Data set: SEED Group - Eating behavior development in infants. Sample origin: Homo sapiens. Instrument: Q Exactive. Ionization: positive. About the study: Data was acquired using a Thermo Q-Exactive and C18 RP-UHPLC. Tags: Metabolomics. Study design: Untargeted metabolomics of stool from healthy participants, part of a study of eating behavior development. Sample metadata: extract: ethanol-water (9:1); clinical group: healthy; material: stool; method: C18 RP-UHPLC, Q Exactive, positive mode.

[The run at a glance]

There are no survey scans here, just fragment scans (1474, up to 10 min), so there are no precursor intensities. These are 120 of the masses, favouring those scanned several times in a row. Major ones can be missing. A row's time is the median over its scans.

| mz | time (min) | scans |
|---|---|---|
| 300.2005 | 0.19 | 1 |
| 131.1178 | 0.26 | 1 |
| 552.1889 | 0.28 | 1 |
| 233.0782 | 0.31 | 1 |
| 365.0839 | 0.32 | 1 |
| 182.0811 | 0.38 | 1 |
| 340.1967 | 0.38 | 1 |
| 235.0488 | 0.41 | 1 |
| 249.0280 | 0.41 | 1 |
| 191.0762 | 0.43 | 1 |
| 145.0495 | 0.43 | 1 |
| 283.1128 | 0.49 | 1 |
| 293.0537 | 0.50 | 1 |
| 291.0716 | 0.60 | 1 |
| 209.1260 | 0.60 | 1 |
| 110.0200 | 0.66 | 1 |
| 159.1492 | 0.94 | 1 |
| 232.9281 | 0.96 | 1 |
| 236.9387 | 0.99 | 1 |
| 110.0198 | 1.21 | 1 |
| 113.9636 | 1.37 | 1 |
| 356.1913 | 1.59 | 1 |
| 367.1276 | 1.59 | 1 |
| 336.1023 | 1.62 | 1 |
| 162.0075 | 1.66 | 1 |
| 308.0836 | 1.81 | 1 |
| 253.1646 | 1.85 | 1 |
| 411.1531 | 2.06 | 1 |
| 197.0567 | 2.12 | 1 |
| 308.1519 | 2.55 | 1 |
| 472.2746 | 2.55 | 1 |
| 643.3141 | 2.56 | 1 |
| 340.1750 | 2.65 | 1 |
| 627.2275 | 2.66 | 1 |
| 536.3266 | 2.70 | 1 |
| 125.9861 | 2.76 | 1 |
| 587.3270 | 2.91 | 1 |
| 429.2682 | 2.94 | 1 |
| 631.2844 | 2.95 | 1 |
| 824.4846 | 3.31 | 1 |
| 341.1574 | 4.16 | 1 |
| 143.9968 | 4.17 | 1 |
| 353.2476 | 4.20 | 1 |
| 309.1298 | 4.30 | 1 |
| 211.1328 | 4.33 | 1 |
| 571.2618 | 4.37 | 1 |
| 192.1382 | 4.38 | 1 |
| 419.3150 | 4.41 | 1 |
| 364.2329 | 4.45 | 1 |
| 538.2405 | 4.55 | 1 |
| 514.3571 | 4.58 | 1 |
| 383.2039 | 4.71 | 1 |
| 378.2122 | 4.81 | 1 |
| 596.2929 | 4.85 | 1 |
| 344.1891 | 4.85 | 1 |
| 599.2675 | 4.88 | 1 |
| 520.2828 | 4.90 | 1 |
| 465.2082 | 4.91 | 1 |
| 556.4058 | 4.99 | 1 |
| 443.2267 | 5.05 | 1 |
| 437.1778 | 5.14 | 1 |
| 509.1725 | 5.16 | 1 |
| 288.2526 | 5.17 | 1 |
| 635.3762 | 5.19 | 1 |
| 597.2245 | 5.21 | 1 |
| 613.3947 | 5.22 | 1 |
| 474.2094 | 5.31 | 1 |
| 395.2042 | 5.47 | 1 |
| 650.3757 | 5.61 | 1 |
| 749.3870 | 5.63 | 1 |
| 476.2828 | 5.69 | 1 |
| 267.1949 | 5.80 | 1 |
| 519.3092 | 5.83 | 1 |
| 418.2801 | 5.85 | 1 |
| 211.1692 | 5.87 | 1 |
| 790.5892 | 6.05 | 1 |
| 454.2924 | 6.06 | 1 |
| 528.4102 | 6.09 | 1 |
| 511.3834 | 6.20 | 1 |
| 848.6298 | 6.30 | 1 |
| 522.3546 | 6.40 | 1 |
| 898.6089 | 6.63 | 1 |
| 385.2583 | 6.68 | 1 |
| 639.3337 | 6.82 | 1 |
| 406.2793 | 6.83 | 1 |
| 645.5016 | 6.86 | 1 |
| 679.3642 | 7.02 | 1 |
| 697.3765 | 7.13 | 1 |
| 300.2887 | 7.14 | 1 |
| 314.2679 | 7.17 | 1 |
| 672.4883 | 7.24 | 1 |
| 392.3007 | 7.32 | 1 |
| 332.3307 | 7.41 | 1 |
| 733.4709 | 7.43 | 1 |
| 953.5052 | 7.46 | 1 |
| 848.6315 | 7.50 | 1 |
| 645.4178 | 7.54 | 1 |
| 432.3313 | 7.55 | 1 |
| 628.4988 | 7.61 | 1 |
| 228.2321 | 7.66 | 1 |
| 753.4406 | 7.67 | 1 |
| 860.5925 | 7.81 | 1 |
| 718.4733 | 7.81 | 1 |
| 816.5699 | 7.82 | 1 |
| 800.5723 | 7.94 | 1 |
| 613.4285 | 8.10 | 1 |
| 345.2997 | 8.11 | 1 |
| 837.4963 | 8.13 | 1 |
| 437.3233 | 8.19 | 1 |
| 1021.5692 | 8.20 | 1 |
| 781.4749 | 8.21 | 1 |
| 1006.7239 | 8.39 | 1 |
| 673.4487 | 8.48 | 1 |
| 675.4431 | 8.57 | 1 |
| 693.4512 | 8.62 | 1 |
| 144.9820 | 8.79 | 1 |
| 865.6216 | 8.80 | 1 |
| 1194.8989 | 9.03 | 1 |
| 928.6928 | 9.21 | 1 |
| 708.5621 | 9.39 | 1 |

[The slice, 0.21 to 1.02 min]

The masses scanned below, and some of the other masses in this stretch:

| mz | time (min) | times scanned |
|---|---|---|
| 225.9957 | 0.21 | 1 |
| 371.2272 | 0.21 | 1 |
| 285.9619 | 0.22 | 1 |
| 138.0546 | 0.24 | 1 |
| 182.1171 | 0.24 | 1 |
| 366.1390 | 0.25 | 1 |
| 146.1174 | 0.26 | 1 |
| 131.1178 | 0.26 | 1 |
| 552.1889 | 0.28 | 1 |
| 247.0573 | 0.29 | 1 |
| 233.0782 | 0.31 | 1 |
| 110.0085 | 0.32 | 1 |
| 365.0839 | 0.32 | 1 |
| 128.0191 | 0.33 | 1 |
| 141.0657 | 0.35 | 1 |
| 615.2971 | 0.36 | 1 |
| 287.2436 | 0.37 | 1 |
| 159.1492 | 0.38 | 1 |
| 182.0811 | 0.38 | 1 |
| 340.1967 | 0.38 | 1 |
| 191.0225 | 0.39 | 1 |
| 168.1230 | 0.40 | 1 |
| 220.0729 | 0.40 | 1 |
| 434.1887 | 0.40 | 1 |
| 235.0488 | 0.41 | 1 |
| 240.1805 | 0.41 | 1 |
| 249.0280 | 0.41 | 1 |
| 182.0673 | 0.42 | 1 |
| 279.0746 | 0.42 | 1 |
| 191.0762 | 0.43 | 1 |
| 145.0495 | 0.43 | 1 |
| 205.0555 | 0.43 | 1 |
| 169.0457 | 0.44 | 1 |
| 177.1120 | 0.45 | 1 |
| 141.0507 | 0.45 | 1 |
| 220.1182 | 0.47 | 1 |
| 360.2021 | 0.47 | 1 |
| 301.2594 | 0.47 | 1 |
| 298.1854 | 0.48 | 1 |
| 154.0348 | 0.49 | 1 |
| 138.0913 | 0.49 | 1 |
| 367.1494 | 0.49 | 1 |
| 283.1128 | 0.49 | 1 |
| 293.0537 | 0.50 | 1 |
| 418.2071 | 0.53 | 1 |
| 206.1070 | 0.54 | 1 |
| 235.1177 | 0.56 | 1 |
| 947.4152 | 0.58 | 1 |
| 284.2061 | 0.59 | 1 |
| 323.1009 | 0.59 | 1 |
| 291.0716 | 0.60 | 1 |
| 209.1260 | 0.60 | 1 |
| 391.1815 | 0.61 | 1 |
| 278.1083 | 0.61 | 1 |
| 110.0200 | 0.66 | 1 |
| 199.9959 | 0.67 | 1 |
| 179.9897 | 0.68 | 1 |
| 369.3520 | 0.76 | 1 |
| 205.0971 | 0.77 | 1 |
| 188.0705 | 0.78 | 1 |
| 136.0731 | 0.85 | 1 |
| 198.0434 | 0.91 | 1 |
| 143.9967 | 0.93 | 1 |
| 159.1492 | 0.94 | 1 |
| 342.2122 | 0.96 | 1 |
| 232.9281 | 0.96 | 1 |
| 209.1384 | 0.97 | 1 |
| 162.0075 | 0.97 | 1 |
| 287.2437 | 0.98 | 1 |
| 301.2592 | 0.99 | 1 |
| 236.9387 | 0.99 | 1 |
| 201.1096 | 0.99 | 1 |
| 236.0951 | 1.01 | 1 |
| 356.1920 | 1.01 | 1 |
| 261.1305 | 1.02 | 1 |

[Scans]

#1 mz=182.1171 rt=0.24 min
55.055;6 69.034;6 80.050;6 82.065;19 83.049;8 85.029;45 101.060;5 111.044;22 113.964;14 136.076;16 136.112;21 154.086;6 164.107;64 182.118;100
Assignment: Composition C10H16NO2+; not identified further.
Peaks:
182.118 precursor
164.107 C10H14NO+ (H2O lost)
154.086 C8H12NO2+ (C2H4 lost)
136.112 C9H14N+ (CH2O2 lost)
136.076 C8H10NO+ (C2H6O lost)
111.044 C6H7O2+ (C4H9N lost)
101.060 C5H9O2+ (C5H7N lost)
85.029 C4H5O2+ (C6H11N lost)
83.049 C5H7O+ (C5H9NO lost)
82.065 C5H8N+
80.050 C5H6N+
69.034 C4H5O+
55.055 C4H7+

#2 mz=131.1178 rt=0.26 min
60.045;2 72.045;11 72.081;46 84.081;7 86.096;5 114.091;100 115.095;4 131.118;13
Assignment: Composition C6H15N2O+; not identified further. May be an in-source fragment.
Peaks:
131.118 precursor
114.091 C6H12NO+ (NH3 lost)
86.096 C5H12N+ (CH3NO lost)
84.081 C5H10N+ (CH5NO lost)
72.081 C4H10N+ (C2H5NO lost)
72.045 C3H6NO+ (C3H9N lost)

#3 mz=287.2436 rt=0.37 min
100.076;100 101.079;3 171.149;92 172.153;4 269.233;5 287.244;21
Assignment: [M+H]+ of C14H30N4O2, probably N1,N12-Diacetylspermine, CC(=O)NCCCNCCCCNCCCNC(C)=O. Likely class: Carboximidic acids and derivatives.
Peaks:
287.244 precursor
269.233 C14H29N4O+ (H2O lost)
171.149 C9H19N2O+ (*CCCCNCCCNC(C)=O)
100.076 C5H10NO+ (*CCCNC(C)=O)
Candidates for C14H30N4O2 [M+H]+, with the chance of each:
N1,N12-Diacetylspermine, CC(=O)NCCCNCCCCNCCCNC(C)=O: 73%
something else: 27%

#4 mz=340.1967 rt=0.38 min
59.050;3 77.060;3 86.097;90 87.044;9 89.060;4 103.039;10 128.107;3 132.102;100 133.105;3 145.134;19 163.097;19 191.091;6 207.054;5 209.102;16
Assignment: Tentative composition C14H30NO8+.
Peaks:
209.102 C8H17O6+
191.091 C8H15O5+
163.097 C7H15O4+
132.102 C6H14NO2+
103.039 C4H7O3+
87.044 C4H7O2+
86.097 C5H12N+

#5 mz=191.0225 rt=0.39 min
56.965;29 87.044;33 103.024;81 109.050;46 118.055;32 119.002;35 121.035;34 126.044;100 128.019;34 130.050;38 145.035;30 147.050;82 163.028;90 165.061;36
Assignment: Reads as calcium adduct ion (CaC5H11O5+). This scan alone may not settle the call.

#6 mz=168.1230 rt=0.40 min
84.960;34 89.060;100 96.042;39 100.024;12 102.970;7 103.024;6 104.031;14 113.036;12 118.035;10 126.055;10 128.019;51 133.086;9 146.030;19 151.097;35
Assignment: Tentatively Triethylene glycol, OCCOCCOCCO (C6H14O4, [M+NH4]+).

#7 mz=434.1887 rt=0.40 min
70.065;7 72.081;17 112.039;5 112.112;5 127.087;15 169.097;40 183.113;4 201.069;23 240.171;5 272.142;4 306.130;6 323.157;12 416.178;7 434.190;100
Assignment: Likely formula C17H31N5O4S2 ([M+H]+, ion C17H32N5O4S2+).
Peaks:
434.190 precursor
416.178 C17H30N5O3S2+ (H2O lost)
323.157 C12H27N4O2S2+
306.130 C12H24N3O2S2+
272.142 C12H22N3O2S+
240.171 C12H22N3O2+
183.113 C9H15N2O2+
169.097 C8H13N2O2+
127.087 C6H11N2O+
112.112 C7H14N+
112.039 C5H6NO2+
72.081 C4H10N+
70.065 C4H8N+

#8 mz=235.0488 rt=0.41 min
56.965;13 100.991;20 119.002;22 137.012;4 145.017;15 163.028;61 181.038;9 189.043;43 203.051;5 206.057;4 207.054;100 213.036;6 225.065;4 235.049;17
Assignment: Likely metal adduct ion.

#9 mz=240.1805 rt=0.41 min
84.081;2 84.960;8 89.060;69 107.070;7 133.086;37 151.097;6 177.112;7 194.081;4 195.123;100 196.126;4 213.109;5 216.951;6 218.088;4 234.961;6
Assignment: [M+NH4]+ of C10H22O5, probably 3,6,9,12-Tetraoxatetradecan-1-ol, CCOCCOCCOCCOCCO.
Peaks:
195.123 C8H19O5+ (C2H7N lost)
177.112 C8H17O4+
151.097 C6H15O4+ (*OCCOCCOCCO)
107.070 C4H11O3+ (*OCCOCCO)
89.060 C4H9O2+
Candidates for C10H22O5 [M+NH4]+, with the chance of each:
3,6,9,12-Tetraoxatetradecan-1-ol, CCOCCOCCOCCOCCO: 72%
something else: 28%

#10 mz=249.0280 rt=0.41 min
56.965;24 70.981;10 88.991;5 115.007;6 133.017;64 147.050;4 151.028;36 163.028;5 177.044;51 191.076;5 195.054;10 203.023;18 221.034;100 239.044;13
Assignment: Reads as calcium adduct ion (CaC7H13O7+).

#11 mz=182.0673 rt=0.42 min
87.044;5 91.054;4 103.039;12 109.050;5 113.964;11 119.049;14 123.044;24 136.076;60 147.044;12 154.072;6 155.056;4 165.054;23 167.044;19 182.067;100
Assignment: Likely formula C6H7N5O2 ([M+H]+, ion C6H8N5O2+).

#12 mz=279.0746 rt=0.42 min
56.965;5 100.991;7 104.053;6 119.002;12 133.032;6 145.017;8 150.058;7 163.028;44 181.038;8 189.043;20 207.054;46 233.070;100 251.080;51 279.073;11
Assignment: Likely metal adduct ion.

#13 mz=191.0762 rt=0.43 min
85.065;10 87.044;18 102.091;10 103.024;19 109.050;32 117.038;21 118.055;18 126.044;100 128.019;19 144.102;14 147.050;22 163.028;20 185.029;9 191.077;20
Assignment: No formula scored well. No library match.

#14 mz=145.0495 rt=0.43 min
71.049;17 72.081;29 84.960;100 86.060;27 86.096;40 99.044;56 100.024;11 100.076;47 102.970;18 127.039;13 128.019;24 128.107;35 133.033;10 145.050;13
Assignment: Losses from the precursor: H2O to 127.039, CH2O2 to 99.044, C2H2O3 to 71.049. Small ions: 127.039 C6H7O3+, 99.044 C5H7O2+, 71.049 C4H7O+. No formula scored well. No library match.

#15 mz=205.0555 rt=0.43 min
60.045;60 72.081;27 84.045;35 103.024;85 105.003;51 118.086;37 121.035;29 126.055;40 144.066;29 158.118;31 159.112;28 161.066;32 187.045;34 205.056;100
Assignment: Losses from the precursor: H2O to 187.045, CO2 to 161.066. No formula scored well. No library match.

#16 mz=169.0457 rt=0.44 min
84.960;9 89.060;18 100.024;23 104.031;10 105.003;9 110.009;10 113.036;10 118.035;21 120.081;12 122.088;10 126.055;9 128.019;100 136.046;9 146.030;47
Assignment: Reads as magnesium adduct ion (MgC5H9N2O3+). This scan alone may not settle the call.

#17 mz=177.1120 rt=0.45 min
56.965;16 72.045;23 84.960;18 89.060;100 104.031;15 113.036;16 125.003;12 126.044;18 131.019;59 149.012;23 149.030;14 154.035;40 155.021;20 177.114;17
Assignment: Composition C8H17O4+; not identified further. Much of the strong signal is not assigned to this ion.

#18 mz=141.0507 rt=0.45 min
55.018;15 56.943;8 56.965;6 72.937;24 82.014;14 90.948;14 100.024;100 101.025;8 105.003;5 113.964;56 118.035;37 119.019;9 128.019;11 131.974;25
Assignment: Reads as magnesium adduct ion (MgC4H9N2O2+).

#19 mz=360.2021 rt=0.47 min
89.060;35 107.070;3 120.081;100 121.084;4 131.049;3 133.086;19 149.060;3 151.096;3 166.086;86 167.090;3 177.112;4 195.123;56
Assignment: Ranked ion formulas (unconfirmed): C17H30NO7+ 0.65. Assuming C17H30NO7+: assigned ions: 195.123 C8H19O5+, 177.112 C8H17O4+, 166.086 C9H12NO2+, 89.060 C4H9O2+. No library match.

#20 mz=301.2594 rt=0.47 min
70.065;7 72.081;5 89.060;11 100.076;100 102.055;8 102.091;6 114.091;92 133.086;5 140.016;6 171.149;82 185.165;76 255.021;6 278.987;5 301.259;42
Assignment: Likely formula C15H32N4O2 ([M+H]+, ion C15H33N4O2+).
Peaks:
301.259 precursor
185.165 C10H21N2O+
171.149 C9H19N2O+
114.091 C6H12NO+
102.091 C5H12NO+
102.055 C4H8NO2+
100.076 C5H10NO+
72.081 C4H10N+
70.065 C4H8N+

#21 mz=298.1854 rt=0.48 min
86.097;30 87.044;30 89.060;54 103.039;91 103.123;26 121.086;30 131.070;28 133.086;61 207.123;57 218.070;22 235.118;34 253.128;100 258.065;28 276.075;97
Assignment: Composition C12H28NO7+; not identified further. This scan alone may not settle the call.
Peaks:
253.128 C10H21O7+ (C2H7N lost)
235.118 C10H19O6+
207.123 C9H19O5+ (C3H9NO2 lost)
131.070 C6H11O3+
103.039 C4H7O3+
89.060 C4H9O2+
87.044 C4H7O2+

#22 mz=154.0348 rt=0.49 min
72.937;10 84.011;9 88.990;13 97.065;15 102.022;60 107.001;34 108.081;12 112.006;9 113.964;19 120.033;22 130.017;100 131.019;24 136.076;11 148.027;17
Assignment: No formula scored well. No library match.

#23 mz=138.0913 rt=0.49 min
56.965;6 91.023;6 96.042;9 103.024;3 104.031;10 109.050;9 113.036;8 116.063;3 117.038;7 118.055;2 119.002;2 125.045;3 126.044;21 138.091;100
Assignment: Composition C8H12NO+; not identified further. This scan alone may not settle the call.

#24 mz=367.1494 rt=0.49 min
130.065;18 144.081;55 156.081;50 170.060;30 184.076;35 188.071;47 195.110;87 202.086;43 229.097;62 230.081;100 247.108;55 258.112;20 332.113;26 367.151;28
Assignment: Losses from the precursor: H2O + NH3 to 332.113. Ranked ion formulas (unconfirmed): C17H23N2O7+ 0.91. The first would be C17H22N2O7 as [M+H]+. Assuming C17H23N2O7+: fragment formulas: 332.113 C17H18NO6+, 258.112 C15H16NO3+, 247.108 C13H15N2O3+, 230.081 C13H12NO3+, 229.097 C13H13N2O2+, 202.086 C12H12NO2+, 188.071 C11H10NO2+, 184.076 C12H10NO+, 170.060 C11H8NO+, 156.081 C11H10N+, 144.081 C10H10N+, 130.065 C9H8N+. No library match.

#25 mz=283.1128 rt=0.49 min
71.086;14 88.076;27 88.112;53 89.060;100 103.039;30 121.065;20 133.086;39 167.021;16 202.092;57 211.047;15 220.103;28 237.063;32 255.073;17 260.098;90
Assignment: Small ions: 121.065 C8H9O+, 103.039 C4H7O3+, 89.060 C4H9O2+, 88.112 C5H14N+, 88.076 C4H10NO+, 71.086 C5H11+. Commonly read as 89.060 (polyethylene glycol unit), though other structures fit. No formula scored well. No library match.

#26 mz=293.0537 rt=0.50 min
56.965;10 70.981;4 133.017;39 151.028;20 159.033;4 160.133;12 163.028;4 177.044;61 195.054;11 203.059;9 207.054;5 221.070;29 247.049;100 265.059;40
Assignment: Reads as calcium adduct ion (CaC9H17O8+).

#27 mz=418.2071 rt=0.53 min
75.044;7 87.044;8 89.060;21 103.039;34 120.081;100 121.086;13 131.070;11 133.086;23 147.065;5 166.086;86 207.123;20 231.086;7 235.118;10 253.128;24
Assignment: Ranked ion formulas (unconfirmed): C19H32NO9+ 0.89. The first would be C19H28O9 as [M+NH4]+. Assuming C19H32NO9+: assigned ions: 253.128 C10H21O7+, 235.118 C10H19O6+, 231.086 C10H15O6+, 207.123 C9H19O5+, 166.086 C9H12NO2+, 147.065 C6H11O4+, 131.070 C6H11O3+, 103.039 C4H7O3+, 89.060 C4H9O2+, 87.044 C4H7O2+, 75.044 C3H7O2+. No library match.

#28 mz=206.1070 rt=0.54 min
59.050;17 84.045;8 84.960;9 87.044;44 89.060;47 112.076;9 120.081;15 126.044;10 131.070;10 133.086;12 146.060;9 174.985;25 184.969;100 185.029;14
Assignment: Small ions: 112.076 C6H10NO+, 84.045 C4H6NO+, 59.050 C3H7O+. No formula scored well. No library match.

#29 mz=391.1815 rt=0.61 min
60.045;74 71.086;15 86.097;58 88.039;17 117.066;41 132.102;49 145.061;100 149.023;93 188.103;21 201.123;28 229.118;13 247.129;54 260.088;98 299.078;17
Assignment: Likely formula C15H26N4O8 ([M+H]+, ion C15H27N4O8+).
Peaks:
260.088 C9H14N3O6+
247.129 C10H19N2O5+
229.118 C10H17N2O4+
201.123 C9H17N2O3+
188.103 C7H14N3O3+
149.023 C8H5O3+
145.061 C5H9N2O3+
132.102 C6H14NO2+
117.066 C4H9N2O2+
88.039 C3H6NO2+
86.097 C5H12N+
71.086 C5H11+
60.045 C2H6NO+
Candidates for C15H26N4O8 [M+H]+, with the chance of each:
CC(C)CC(NC(=O)C(CC(=O)O)NC(=O)CNC(=O)C(N)CO)C(=O)O (in silico): 8%
CCC(C)C(NC(=O)C(CC(=O)O)NC(=O)CNC(=O)C(N)CO)C(=O)O (in silico): 5%
something else: 87%

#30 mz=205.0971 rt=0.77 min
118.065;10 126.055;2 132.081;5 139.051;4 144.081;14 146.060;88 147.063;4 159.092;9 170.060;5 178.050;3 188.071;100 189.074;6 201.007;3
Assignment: [M+H]+, C11H12N2O2, NC(Cc1c[nH]c2ccccc12)C(=O)O, Tryptophan [level 2] Ambiguous: O=C(O)CNCc1c[nH]c2ccccc12 fits too.
Peaks:
188.071 C11H10NO2+ (NH3 lost)
170.060 C11H8NO+ (H2O + NH3 lost)
159.092 C10H11N2+ (CH2O2 lost)
146.060 C9H8NO+ (C2H5NO lost)
144.081 C10H10N+ (CH3NO2 lost)
132.081 C9H10N+ (C2H3NO2 lost)
118.065 C8H8N+ (C3H5NO2 lost)

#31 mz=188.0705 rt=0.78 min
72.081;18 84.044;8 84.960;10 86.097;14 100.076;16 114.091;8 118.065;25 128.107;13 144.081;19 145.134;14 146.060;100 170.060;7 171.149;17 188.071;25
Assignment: Comes out with scan 30, and together they fit one molecule, C11H12N2O2, as [M+H]+ there and [M+H-NH3]+ here. So this ion is probably C11H10NO2+.
Peaks:
188.071 precursor
170.060 C11H8NO+ (H2O lost)
146.060 C9H8NO+ (C2H2O lost)
144.081 C10H10N+ (CO2 lost)
118.065 C8H8N+ (C3H2O2 lost)
84.044 C4H6NO+

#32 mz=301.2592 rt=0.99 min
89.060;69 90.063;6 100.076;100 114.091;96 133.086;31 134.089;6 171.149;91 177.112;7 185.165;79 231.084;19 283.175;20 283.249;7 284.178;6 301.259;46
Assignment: Likely formula C15H32N4O2 ([M+H]+, ion C15H33N4O2+).
Peaks:
301.259 precursor
283.249 C15H31N4O+ (H2O lost)
185.165 C10H21N2O+
171.149 C9H19N2O+
114.091 C6H12NO+
100.076 C5H10NO+

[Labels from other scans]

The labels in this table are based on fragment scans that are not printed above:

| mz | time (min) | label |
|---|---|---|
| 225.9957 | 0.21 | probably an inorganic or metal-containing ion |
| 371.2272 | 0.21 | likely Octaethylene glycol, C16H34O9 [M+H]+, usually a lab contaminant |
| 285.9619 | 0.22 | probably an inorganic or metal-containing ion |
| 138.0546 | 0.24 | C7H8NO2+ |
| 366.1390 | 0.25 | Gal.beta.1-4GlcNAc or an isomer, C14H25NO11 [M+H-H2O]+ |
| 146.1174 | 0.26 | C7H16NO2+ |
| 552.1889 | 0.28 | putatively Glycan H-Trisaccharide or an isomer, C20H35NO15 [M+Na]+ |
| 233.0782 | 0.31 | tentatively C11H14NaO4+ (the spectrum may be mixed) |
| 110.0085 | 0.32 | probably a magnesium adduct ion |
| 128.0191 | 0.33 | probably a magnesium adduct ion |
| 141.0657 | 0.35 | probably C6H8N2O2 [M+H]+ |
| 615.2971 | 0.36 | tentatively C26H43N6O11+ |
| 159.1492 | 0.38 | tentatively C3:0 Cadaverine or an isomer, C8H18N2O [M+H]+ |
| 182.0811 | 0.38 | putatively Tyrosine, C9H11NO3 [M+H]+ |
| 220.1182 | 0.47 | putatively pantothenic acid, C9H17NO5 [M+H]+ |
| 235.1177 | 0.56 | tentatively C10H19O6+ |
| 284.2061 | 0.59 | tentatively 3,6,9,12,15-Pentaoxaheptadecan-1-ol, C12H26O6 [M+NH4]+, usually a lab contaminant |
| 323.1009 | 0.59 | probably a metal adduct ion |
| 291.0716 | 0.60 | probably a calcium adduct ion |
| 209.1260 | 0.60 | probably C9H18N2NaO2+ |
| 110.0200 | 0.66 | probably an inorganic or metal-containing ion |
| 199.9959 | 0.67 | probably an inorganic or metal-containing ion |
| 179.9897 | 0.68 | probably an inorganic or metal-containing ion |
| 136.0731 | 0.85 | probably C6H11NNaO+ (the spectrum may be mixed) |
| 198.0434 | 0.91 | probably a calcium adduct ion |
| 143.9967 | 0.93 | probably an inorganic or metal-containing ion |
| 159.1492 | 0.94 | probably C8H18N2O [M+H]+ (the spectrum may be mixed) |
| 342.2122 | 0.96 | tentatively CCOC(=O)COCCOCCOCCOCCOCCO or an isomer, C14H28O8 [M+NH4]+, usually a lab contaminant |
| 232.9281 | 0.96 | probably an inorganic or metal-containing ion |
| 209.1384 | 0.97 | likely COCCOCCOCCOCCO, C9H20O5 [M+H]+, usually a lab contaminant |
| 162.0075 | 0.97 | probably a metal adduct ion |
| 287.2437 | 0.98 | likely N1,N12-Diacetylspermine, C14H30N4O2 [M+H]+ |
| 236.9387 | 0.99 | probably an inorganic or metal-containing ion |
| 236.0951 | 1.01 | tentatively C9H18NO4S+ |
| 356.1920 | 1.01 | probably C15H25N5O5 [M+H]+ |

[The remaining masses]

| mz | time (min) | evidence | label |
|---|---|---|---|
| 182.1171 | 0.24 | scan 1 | C10H16NO2+ |
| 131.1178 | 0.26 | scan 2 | C6H15N2O+ |
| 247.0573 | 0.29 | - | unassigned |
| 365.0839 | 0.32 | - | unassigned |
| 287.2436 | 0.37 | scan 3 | likely N1,N12-Diacetylspermine, C14H30N4O2 [M+H]+ |
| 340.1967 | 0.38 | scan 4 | tentatively C14H30NO8+ |
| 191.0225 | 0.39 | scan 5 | probably a calcium adduct ion |
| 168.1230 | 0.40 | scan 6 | tentatively Triethylene glycol, C6H14O4 [M+NH4]+, usually a lab contaminant |
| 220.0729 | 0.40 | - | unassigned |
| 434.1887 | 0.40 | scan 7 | probably C17H31N5O4S2 [M+H]+ |
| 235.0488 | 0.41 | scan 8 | probably a metal adduct ion |
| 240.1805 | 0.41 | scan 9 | likely 3,6,9,12-Tetraoxatetradecan-1-ol, C10H22O5 [M+NH4]+, usually a lab contaminant |
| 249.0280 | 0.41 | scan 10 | probably a calcium adduct ion |
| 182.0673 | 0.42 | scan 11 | probably C6H7N5O2 [M+H]+ |
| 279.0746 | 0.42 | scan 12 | probably a metal adduct ion |
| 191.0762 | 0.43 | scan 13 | unassigned |
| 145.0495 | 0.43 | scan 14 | unassigned |
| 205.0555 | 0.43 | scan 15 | unassigned |
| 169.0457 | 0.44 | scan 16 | probably a magnesium adduct ion |
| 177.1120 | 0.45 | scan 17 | probably C8H17O4+ (the spectrum may be mixed) |
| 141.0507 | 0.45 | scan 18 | probably a magnesium adduct ion |
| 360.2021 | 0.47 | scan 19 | unassigned |
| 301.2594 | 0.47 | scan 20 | probably C15H32N4O2 [M+H]+ |
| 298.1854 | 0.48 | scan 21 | probably C12H28NO7+ |
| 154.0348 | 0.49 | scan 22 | unassigned |
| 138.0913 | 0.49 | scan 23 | probably C8H12NO+ |
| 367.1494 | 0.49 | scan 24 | unassigned |
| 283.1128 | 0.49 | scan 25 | unassigned |
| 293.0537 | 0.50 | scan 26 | probably a calcium adduct ion |
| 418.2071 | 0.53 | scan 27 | unassigned |
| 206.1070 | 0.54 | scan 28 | unassigned |
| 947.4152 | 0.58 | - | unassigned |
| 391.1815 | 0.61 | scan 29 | probably C15H26N4O8 [M+H]+ |
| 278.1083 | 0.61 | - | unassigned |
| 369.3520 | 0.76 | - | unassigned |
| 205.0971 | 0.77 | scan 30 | putatively Tryptophan or an isomer, C11H12N2O2 [M+H]+ |
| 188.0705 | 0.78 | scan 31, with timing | probably [M+H-NH3]+ of the molecule that gives 205.0971 (putatively Tryptophan or an isomer) |
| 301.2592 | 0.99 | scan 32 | probably C15H32N4O2 [M+H]+ |
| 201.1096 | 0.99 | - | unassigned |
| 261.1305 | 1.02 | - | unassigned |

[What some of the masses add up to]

- At 0.77 min, 2 masses probably come from one molecule, putatively Tryptophan or an isomer (C11H12N2O2): 205.0971 [M+H]+ and 188.0705 [M+H-NH3]+.